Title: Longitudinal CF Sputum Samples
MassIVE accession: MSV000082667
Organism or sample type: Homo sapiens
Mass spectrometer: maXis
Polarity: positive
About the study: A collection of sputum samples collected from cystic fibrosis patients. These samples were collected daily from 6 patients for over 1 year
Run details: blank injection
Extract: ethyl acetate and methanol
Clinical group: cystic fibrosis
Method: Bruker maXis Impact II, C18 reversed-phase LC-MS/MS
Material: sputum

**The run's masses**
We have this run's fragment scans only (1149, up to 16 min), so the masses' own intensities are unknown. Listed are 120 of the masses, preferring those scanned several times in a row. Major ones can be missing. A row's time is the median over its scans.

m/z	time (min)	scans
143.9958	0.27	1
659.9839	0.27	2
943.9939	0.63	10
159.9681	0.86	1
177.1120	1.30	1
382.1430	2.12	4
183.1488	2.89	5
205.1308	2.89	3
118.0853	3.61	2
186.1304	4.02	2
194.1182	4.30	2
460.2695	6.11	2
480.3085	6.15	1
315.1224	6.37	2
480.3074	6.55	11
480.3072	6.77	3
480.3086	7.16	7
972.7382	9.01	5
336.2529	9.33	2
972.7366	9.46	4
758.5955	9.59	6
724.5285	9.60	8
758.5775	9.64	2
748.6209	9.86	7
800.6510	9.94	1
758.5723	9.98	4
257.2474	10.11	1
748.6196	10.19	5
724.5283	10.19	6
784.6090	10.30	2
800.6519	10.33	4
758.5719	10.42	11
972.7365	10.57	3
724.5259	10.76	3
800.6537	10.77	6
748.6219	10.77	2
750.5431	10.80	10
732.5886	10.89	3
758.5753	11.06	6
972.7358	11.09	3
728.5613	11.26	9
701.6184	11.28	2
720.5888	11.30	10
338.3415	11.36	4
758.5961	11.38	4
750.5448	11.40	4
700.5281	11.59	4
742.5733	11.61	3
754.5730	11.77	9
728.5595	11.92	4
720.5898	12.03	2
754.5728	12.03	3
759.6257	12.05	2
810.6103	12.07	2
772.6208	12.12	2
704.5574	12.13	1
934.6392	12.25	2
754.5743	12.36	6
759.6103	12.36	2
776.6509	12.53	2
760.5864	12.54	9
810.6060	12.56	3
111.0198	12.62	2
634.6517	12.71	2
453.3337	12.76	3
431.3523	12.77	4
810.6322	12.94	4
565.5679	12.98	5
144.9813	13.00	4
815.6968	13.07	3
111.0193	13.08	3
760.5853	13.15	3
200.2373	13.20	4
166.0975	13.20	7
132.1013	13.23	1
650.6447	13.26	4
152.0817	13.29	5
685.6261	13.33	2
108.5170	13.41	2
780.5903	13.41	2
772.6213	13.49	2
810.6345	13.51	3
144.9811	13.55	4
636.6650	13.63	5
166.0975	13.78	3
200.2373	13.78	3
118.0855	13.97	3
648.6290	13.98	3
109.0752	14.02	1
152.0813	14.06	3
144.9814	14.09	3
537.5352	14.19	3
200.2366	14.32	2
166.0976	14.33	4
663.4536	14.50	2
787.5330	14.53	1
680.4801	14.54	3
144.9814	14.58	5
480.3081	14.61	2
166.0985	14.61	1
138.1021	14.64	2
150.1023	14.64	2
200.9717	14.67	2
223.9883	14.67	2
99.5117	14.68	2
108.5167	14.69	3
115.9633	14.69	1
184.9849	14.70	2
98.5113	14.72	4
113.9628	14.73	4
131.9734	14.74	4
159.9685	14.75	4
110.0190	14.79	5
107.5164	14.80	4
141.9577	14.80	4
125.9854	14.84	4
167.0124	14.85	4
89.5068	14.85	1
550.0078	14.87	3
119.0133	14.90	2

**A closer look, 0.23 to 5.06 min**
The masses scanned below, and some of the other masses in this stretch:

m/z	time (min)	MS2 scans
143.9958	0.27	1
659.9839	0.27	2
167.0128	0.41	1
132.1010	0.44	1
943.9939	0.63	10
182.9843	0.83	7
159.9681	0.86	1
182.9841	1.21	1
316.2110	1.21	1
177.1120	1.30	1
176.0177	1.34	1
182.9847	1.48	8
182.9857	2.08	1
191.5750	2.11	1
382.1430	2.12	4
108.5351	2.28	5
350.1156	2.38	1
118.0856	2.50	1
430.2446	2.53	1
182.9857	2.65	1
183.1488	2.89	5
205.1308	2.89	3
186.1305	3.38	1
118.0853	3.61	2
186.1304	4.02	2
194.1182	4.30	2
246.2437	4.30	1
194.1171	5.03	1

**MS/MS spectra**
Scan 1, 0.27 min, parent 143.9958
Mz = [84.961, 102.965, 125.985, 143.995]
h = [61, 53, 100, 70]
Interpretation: Likely inorganic or metal-containing ion. Confidence 0.80.

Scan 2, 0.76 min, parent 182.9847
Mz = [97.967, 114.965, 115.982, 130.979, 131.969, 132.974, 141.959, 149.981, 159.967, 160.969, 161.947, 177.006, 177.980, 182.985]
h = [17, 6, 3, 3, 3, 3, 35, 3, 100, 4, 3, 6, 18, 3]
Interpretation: Likely inorganic or metal-containing ion. Confidence 0.80.

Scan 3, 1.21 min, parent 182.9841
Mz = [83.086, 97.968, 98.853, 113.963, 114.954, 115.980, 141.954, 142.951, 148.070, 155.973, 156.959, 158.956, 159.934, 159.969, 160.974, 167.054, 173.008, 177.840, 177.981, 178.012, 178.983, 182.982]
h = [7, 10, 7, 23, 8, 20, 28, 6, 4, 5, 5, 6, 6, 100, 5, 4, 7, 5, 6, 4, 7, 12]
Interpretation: Likely inorganic or metal-containing ion. Confidence 0.80.

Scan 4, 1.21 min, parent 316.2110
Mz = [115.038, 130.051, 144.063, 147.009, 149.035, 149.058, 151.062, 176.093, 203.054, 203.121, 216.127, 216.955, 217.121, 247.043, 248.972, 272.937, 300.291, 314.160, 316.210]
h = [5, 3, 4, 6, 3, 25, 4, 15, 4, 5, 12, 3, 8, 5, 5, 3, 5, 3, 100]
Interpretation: Tentative composition C16H30NO5+.

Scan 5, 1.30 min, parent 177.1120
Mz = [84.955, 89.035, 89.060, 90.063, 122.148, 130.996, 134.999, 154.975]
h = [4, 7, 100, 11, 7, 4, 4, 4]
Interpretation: Composition C8H17O4+; not identified further. Confidence 1.00.

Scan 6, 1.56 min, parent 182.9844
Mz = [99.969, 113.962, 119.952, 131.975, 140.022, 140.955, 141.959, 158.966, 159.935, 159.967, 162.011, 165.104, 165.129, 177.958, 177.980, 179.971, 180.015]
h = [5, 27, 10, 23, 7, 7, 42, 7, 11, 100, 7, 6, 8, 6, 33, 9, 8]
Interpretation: Likely inorganic or metal-containing ion. Confidence 0.80.

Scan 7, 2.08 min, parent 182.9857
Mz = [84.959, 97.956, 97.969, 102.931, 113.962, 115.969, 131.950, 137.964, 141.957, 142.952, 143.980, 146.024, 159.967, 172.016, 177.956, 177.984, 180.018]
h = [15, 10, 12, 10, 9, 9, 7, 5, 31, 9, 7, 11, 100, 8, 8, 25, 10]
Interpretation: Likely inorganic or metal-containing ion. Confidence 0.80.

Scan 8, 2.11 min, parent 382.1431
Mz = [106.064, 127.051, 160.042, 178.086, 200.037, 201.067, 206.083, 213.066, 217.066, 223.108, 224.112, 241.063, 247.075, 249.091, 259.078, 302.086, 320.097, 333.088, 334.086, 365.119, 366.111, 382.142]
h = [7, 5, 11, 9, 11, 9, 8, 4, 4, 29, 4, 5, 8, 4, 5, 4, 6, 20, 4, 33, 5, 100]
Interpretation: Ion C17H24N3O5S+, likely [M+H]+ of C17H23N3O5S; structure open. Confidence 0.79. Likely class: Carboxylic acids and derivatives.
Possible structures for C17H23N3O5S [M+H]+ (probability):
- COC(=O)C(NC(=O)C(N)c1ccccc1)C1NC(C(=O)O)C(C)(C)S1 (in silico) 0.08
- CC1(C)SC(CC(NC(=O)C(N)c2ccccc2)C(=O)O)NC1C(=O)O 0.05
- other 0.87

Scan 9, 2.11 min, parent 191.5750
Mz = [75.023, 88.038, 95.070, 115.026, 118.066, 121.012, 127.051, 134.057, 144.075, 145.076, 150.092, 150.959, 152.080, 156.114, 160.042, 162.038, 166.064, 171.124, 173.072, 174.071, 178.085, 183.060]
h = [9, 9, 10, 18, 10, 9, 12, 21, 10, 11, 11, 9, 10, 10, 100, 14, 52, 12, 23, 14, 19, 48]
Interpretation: No confident formula. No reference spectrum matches.

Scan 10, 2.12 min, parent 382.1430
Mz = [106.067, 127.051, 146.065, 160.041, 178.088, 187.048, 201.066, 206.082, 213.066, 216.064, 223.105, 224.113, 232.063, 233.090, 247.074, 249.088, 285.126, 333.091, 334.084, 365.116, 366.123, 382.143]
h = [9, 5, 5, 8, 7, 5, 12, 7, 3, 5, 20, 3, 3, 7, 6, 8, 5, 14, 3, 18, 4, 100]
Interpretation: Mass differences fit NH3 to 365.116. Ion C17H24N3O5S+, likely [M+H]+ of C17H23N3O5S; structure open. Confidence 0.79. Likely class: Carboxylic acids and derivatives.
Possible structures for C17H23N3O5S [M+H]+ (probability):
- COC(=O)C(NC(=O)C(N)c1ccccc1)C1NC(C(=O)O)C(C)(C)S1 (in silico) 0.08
- CC1(C)SC(CC(NC(=O)C(N)c2ccccc2)C(=O)O)NC1C(=O)O 0.05
- other 0.87

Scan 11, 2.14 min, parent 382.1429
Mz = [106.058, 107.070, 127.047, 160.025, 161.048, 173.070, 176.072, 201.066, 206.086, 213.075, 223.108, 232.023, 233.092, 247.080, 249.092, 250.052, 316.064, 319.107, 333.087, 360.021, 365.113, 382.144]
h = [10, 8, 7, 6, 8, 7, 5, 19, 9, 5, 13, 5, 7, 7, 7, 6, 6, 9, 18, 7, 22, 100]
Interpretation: Ion C17H24N3O5S+, likely [M+H]+ of C17H23N3O5S; structure open. Confidence 0.77. Likely class: Carboxylic acids and derivatives. This scan alone may not settle the call.
Possible structures for C17H23N3O5S [M+H]+ (probability):
- COC(=O)C(NC(=O)C(N)c1ccccc1)C1NC(C(=O)O)C(C)(C)S1 (in silico) 0.06
- CC1(C)SC(CC(NC(=O)C(N)c2ccccc2)C(=O)O)NC1C(=O)O 0.04
- other 0.90

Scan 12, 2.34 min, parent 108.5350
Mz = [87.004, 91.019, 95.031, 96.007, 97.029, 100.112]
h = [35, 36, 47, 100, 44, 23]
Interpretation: No confident formula. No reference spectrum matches.

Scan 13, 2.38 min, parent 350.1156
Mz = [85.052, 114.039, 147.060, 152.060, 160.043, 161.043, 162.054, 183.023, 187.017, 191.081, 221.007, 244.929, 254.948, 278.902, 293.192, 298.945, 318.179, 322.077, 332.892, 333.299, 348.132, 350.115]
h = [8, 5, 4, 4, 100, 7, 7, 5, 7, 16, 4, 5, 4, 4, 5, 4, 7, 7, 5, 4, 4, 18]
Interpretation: Ion C16H20N3O4S+, likely [M+H]+ of C16H19N3O4S; structure open. Confidence 0.92.

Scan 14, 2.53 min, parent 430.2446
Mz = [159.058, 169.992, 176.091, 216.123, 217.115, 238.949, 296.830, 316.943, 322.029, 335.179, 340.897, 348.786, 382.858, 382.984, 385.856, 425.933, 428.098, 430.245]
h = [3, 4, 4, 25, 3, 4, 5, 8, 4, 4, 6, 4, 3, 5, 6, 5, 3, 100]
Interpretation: Composition C21H36NO8+; not identified further. This scan alone may not settle the call.

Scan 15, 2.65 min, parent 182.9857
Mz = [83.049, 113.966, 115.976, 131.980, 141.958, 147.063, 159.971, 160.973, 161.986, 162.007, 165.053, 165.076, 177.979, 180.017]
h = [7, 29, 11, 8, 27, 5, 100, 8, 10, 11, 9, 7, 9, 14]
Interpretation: Likely inorganic or metal-containing ion. Confidence 0.80.

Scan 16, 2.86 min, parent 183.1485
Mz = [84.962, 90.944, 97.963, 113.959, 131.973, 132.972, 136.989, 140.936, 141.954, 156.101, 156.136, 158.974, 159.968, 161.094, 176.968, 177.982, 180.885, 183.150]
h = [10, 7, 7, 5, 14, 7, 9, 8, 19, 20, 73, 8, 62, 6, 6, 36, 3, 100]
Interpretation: Composition C10H19N2O+; not identified further. This scan alone may not settle the call. Much of the strong signal is not assigned to this ion.

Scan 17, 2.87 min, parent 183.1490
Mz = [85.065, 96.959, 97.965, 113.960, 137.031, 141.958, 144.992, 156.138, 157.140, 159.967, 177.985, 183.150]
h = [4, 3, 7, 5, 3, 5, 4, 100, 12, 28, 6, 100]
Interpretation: Mass differences fit HCN to 156.138. Ion C10H19N2O+, likely [M+H]+ of C10H18N2O; structure open. This scan alone may not settle the call. Confidence 0.86.

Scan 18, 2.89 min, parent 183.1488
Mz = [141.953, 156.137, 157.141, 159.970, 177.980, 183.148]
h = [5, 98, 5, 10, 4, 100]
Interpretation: Mass differences fit HCN to 156.137. Ion C10H19N2O+, likely [M+H]+ of C10H18N2O; structure open. This scan alone may not settle the call. Confidence 0.86.

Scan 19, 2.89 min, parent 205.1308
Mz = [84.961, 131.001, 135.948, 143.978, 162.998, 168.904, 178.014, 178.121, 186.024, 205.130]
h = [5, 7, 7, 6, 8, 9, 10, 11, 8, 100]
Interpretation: Appears at about the same time as scan 17, and together they fit one molecule, C10H18N2O, as [M+H]+ there and [M+Na]+ here. The ion is then C10H18N2NaO+.

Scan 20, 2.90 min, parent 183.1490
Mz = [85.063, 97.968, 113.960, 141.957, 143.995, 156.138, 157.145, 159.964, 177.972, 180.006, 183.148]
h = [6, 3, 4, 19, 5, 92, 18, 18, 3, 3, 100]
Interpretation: Mass differences fit HCN to 156.138. Ion C10H19N2O+, likely [M+H]+ of C10H18N2O; structure open. This scan alone may not settle the call. Confidence 0.86.

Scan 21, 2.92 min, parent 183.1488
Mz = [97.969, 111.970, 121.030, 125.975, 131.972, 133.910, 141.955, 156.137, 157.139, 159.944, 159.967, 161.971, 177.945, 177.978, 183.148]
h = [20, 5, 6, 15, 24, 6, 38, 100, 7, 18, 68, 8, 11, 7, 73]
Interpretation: Ion C10H19N2O+, likely [M+H]+ of C10H18N2O; structure open. Much of the strong signal is not assigned to this ion.

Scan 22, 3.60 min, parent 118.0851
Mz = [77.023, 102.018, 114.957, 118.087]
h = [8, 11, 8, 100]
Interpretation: Tentative composition C5H12NO2+. This scan alone may not settle the call.

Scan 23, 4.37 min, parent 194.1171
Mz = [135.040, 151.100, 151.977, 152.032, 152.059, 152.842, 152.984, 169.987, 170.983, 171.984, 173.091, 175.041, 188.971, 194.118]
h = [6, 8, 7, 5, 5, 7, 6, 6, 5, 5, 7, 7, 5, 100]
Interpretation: Tentative composition C11H16NO2+.

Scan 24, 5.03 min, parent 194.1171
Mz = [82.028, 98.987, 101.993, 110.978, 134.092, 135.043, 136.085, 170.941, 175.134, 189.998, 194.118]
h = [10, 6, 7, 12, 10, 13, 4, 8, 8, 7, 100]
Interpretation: Mass differences fit C3H9N to 135.043. Tentative composition C11H16NO2+.

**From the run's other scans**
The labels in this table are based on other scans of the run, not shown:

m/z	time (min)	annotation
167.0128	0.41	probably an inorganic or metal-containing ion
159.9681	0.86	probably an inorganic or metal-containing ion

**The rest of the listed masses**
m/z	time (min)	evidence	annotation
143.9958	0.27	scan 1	probably an inorganic or metal-containing ion
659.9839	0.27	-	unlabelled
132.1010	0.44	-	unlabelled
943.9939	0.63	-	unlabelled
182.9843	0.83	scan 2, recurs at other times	probably an inorganic or metal-containing ion (perhaps background, or a peak's tail)
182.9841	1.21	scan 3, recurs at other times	probably an inorganic or metal-containing ion (perhaps background, or a peak's tail)
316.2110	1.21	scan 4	tentatively C16H30NO5+
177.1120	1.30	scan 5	C8H17O4+
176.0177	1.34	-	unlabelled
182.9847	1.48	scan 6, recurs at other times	probably an inorganic or metal-containing ion (perhaps background, or a peak's tail)
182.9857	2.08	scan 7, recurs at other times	probably an inorganic or metal-containing ion (perhaps background, or a peak's tail)
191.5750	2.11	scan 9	unlabelled
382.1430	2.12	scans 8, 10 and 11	probably C17H23N3O5S [M+H]+
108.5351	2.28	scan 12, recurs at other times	unlabelled (perhaps background, or a peak's tail)
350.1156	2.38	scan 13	probably C16H19N3O4S [M+H]+
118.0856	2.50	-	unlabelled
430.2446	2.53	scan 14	probably C21H36NO8+
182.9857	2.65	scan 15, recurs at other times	probably an inorganic or metal-containing ion (perhaps background, or a peak's tail)
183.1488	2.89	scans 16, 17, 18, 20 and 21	probably C10H18N2O [M+H]+
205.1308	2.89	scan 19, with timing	probably [M+Na]+ of the molecule that gives 183.1488 (C10H18N2O)
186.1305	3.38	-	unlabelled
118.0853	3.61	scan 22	tentatively C5H12NO2+
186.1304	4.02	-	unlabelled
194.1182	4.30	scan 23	tentatively C11H16NO2+
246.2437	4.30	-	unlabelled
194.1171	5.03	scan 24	tentatively C11H16NO2+

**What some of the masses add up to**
- At 2.89 min, 2 masses probably come from one molecule, C10H18N2O: 183.1488 [M+H]+ and 205.1308 [M+Na]+.